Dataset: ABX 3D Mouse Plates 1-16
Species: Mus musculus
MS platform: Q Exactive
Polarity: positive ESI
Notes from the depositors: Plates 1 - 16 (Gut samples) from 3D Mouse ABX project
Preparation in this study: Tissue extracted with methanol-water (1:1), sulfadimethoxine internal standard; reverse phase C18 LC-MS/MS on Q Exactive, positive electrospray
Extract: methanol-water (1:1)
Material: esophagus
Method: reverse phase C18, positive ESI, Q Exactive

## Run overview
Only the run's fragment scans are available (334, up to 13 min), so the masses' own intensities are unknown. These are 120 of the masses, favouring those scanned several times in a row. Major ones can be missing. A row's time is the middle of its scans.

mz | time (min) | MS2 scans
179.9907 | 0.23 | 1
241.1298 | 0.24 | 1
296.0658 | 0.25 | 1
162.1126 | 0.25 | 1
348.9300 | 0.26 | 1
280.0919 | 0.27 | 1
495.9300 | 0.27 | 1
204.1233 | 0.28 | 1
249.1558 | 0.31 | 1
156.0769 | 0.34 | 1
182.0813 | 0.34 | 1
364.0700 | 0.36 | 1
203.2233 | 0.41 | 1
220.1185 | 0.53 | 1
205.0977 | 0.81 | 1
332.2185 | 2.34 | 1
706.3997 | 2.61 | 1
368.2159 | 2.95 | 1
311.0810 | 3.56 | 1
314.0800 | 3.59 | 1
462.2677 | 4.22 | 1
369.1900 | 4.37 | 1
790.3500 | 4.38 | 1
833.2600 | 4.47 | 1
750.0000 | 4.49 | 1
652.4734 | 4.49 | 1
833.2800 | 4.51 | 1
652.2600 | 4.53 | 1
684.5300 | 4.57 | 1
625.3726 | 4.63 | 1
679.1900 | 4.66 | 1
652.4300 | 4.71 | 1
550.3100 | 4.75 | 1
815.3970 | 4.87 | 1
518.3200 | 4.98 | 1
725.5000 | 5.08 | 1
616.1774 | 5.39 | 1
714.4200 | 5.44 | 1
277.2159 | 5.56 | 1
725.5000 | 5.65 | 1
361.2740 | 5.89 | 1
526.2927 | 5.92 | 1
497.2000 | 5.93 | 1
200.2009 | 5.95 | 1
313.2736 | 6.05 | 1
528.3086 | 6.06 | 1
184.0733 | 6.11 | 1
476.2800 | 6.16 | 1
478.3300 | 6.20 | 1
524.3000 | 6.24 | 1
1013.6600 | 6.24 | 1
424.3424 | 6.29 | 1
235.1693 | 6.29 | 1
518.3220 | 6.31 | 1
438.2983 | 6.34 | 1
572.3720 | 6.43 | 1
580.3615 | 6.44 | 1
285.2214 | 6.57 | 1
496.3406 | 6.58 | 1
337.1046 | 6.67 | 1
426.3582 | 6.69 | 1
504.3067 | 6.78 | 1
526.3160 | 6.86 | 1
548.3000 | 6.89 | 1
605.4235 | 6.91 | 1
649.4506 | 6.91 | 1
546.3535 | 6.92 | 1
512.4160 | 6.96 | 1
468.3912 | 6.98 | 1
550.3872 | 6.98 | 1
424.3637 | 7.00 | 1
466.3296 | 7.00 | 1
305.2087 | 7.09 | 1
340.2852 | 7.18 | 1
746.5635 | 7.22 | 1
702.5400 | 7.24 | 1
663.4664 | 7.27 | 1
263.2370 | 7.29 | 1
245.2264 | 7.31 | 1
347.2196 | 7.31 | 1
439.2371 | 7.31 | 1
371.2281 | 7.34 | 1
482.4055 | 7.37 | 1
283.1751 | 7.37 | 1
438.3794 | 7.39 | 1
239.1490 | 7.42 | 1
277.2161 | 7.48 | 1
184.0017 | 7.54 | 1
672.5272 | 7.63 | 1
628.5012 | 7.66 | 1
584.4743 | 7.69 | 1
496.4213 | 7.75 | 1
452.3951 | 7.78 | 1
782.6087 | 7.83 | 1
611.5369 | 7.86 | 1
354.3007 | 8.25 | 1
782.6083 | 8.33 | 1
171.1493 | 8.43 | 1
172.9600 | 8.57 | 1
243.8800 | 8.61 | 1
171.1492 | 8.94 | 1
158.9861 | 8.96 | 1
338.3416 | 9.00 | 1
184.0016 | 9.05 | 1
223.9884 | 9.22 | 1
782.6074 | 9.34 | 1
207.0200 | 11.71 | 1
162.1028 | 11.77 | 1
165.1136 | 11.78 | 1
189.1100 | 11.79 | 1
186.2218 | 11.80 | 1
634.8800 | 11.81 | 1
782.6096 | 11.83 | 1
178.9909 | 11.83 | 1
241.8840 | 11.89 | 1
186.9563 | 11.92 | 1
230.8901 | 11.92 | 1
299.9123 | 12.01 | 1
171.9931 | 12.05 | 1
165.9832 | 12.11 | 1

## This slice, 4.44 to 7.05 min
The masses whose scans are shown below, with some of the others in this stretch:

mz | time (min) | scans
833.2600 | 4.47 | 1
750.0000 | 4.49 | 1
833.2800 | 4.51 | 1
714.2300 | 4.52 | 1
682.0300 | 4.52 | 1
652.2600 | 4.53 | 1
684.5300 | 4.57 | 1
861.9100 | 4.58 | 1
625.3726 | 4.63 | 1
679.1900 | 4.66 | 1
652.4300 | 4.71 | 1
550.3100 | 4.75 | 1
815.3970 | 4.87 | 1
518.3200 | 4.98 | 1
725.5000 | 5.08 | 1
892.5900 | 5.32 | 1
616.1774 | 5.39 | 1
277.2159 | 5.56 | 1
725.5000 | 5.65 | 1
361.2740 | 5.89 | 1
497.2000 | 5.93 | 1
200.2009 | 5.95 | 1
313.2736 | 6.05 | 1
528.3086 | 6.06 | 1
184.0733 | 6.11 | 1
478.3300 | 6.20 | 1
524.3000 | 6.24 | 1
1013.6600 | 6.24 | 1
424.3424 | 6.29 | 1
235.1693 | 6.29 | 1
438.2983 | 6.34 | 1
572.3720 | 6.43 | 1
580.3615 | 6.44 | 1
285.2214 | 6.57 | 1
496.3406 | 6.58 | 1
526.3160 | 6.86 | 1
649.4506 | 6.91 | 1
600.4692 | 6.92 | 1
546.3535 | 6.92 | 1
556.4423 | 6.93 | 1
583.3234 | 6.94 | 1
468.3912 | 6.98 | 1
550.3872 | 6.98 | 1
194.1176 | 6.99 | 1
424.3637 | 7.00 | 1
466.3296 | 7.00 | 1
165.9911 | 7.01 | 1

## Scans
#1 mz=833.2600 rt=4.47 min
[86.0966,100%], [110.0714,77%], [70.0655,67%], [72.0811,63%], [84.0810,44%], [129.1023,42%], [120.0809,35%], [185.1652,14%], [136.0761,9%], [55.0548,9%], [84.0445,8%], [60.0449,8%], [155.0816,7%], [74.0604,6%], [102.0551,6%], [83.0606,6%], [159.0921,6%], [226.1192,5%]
Fragments with one fitting formula: 110.0714 C5H8N3+, 86.0966 C5H12N+, 84.0810 C5H10N+, 72.0811 C4H10N+, 70.0655 C4H8N+.

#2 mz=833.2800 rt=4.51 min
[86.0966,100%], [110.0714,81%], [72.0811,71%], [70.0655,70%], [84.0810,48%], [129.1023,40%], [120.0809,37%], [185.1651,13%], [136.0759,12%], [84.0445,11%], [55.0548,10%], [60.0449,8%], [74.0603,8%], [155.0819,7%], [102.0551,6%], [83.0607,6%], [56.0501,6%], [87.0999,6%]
Fragments with one fitting formula: 110.0714 C5H8N3+, 86.0966 C5H12N+, 84.0810 C5H10N+, 72.0811 C4H10N+, 70.0655 C4H8N+.

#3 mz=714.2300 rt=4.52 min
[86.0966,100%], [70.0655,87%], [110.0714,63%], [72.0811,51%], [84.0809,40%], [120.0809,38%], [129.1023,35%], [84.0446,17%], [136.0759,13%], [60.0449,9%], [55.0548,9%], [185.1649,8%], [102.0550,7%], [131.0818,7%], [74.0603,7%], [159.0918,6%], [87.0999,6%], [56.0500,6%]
Fragments with one fitting formula: 110.0714 C5H8N3+, 86.0966 C5H12N+, 84.0809 C5H10N+, 72.0811 C4H10N+, 70.0655 C4H8N+. Tentative formulas, best first: C37H36N3O12+ 0.13.

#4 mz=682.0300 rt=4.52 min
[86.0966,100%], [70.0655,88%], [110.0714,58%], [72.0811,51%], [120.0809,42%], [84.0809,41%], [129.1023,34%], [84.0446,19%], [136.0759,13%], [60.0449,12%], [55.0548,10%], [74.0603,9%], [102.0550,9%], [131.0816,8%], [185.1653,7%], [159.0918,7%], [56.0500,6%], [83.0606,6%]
Fragments with one fitting formula: 120.0809 C8H10N+, 110.0714 C5H8N3+, 86.0966 C5H12N+, 72.0811 C4H10N+, 70.0655 C4H8N+.

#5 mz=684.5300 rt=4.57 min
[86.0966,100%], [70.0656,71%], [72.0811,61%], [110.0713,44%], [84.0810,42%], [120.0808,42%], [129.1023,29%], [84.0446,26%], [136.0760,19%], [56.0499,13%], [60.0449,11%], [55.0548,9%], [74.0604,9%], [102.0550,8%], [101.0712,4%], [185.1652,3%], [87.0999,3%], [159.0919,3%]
Fragments with one fitting formula: 110.0713 C5H8N3+, 86.0966 C5H12N+, 84.0810 C5H10N+, 72.0811 C4H10N+, 70.0656 C4H8N+.

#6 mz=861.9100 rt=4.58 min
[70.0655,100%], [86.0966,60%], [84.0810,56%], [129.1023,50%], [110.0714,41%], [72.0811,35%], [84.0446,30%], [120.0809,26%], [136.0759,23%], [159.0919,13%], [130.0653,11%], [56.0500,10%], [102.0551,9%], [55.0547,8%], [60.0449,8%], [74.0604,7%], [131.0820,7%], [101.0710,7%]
Fragments with one fitting formula: 129.1023 C6H13N2O+, 110.0714 C5H8N3+, 86.0966 C5H12N+, 84.0810 C5H10N+, 70.0655 C4H8N+.

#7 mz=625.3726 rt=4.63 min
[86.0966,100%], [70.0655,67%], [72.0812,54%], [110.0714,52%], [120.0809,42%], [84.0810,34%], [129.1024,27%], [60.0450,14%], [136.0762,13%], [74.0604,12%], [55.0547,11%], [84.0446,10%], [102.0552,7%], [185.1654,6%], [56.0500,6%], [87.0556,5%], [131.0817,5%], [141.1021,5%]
Fragments with one fitting formula: 120.0809 C8H10N+, 110.0714 C5H8N3+, 86.0966 C5H12N+, 72.0812 C4H10N+, 70.0655 C4H8N+.

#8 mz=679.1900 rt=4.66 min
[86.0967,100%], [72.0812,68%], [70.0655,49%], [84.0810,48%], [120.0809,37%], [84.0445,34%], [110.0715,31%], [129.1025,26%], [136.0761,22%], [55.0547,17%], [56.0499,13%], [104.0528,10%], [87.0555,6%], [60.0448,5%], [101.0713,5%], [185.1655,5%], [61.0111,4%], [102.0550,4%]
Fragments with one fitting formula: 120.0809 C8H10N+, 86.0967 C5H12N+, 84.0810 C5H10N+, 72.0812 C4H10N+, 70.0655 C4H8N+. Tentative formulas, best first: C33H35N4O8S2+ 0.11.

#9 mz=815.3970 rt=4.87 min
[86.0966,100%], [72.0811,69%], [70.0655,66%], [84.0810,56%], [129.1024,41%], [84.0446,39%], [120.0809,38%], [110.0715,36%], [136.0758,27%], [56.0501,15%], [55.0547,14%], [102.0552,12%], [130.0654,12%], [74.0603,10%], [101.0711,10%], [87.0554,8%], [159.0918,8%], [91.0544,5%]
Fragments with one fitting formula: 129.1024 C6H13N2O+, 86.0966 C5H12N+, 84.0810 C5H10N+, 72.0811 C4H10N+, 70.0655 C4H8N+.

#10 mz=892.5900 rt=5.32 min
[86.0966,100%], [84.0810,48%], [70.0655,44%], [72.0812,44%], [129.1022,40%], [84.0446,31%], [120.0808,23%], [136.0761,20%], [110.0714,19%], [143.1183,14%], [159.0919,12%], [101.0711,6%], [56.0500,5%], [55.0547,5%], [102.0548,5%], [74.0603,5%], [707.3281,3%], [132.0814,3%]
Fragments with one fitting formula: 129.1022 C6H13N2O+, 86.0966 C5H12N+, 84.0810 C5H10N+, 72.0812 C4H10N+, 70.0655 C4H8N+.

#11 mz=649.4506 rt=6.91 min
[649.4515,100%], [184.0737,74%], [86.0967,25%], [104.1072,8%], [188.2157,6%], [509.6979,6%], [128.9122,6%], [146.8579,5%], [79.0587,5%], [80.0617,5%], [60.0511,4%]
Fragments with one fitting formula: 104.1072 C5H14NO+, 86.0967 C5H12N+.

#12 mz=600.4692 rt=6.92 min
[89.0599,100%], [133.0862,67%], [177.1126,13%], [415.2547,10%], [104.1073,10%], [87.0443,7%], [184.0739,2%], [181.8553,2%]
[M+NH4]+ of C30H62O10; probably Polidocanol, CCCCCCCCCCCCOCCOCCOCCOCCOCCOCCOCCOCCOCCO or a near isomer.

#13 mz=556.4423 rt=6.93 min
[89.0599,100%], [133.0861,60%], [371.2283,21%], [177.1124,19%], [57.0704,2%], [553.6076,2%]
[M+NH4]+ of C28H58O9; probably Octaethylene glycol monododecyl ether, CCCCCCCCCCCCOCCOCCOCCOCCOCCOCCOCCOCCO or a near isomer.

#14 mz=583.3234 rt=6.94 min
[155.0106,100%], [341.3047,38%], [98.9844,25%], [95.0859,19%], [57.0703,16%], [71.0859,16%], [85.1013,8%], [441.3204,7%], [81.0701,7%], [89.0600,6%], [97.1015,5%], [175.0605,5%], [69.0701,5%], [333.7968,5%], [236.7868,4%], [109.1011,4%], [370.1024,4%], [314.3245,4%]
Fragments: 341.3047 C21H41O3+, 155.0106 C3H8O5P+. Probably LPI 18:0, C27H53O12P, as [M+H-H2O]+.

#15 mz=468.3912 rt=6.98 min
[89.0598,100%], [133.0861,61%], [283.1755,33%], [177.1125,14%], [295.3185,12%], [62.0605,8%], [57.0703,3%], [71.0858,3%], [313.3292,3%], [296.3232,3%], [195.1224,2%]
Ion C24H54NO7+, likely [M+NH4]+ of C24H50O7; structure open.
Chance of each structure for C24H50O7 [M+NH4]+:
- Hexaethylene glycol monododecyl ether, CCCCCCCCCCCCOCCOCCOCCOCCOCCOCCO 0.15
- CCCCCCCCCCC(C)OCCOCCOCCOCCOCCOCCO (in silico) 0.05
- CCCCCCCC(CCCC)OCCOCCOCCOCCOCCOCCO 0.04
- none of these 0.76

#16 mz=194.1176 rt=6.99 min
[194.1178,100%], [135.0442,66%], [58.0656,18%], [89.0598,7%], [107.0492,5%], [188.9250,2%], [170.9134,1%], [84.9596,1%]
Mass differences fit C3H9N to 135.0442. Fragment formulas: 135.0442 C8H7O2+, 58.0656 C3H8N+. [M]+ of C11H16NO2; best candidate, uncertain: (4-carboxyphenyl)methyl-trimethylazanium, C[N+](C)(C)Cc1ccc(C(=O)O)cc1.
Chance of each structure for C11H16NO2 [M]+:
- (4-carboxyphenyl)methyl-trimethylazanium, C[N+](C)(C)Cc1ccc(C(=O)O)cc1 0.57
- (3-carboxyphenyl)methyl-trimethylazanium, C[N+](C)(C)Cc1cccc(C(=O)O)c1 0.06
- none of these 0.37

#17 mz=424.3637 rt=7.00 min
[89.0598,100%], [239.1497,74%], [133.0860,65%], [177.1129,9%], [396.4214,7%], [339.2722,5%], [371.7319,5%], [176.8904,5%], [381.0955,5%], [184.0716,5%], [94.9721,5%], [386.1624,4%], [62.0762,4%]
[M+NH4]+ of C22H46O6; probably Laureth-5, CCCCCCCCCCCCOCCOCCOCCOCCOCCO or a near isomer.
Chance of each structure for C22H46O6 [M+NH4]+:
- Laureth-5, CCCCCCCCCCCCOCCOCCOCCOCCOCCO 0.48
- CCCCCCCCCCC(C)OCCOCCOCCOCCOCCO 0.17
- CCCCCCCCCC(CC)OCCOCCOCCOCCOCCO 0.09
- CCCCCCCC(CCCC)OCCOCCOCCOCCOCCO 0.04
- none of these 0.22

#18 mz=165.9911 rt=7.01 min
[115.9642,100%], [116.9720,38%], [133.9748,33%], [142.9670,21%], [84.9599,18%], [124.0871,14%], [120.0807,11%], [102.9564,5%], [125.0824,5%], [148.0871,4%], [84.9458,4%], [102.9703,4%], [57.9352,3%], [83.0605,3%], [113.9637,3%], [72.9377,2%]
Reads as inorganic or metal-containing ion.

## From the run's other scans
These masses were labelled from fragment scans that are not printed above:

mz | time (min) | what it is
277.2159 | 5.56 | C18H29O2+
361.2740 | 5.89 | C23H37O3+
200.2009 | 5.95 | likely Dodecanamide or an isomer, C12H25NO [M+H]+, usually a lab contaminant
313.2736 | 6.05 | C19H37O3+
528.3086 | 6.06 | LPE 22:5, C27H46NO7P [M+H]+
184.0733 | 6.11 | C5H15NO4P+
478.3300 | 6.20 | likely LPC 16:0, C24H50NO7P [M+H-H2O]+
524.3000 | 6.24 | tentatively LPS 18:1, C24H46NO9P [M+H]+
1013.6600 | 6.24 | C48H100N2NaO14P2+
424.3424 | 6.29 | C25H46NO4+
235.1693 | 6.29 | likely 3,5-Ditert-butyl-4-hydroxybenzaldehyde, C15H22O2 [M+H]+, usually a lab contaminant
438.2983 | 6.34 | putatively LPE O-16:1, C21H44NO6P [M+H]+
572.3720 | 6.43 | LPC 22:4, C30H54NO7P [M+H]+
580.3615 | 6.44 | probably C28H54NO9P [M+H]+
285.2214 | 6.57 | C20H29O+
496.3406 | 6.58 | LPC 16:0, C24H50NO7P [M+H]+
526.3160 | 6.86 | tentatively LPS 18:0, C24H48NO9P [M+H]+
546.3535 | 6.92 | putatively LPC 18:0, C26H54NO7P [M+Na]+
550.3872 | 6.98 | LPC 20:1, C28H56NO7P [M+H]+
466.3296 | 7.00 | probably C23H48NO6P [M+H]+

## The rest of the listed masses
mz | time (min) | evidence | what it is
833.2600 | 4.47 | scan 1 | no label
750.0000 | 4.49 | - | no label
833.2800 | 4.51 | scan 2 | no label
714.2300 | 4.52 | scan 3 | no label
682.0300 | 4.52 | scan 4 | no label
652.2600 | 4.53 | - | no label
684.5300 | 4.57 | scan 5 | no label
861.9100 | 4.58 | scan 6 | no label
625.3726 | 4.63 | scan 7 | no label
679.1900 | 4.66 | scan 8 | no label
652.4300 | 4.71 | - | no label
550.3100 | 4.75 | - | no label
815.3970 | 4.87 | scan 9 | no label
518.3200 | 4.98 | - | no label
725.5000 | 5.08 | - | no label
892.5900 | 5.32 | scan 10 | no label
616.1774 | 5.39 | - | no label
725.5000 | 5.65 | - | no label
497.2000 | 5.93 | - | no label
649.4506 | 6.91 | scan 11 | no label
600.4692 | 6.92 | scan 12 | likely Polidocanol or an isomer, C30H62O10 [M+NH4]+, usually a lab contaminant
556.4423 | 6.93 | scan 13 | likely Octaethylene glycol monododecyl ether or an isomer, C28H58O9 [M+NH4]+, usually a lab contaminant
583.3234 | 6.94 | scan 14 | likely LPI 18:0, C27H53O12P [M+H-H2O]+
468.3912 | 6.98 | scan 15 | probably C24H50O7 [M+NH4]+, in a PEG-type series, so probably a contaminant
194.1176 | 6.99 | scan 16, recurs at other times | tentatively (4-carboxyphenyl)methyl-trimethylazanium, C11H16NO2 [M]+, usually a lab contaminant (perhaps background, or a peak's tail)
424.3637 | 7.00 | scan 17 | likely Laureth-5 or an isomer, C22H46O6 [M+NH4]+, usually a lab contaminant
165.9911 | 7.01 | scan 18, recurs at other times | probably an inorganic or metal-containing ion (perhaps background, or a peak's tail)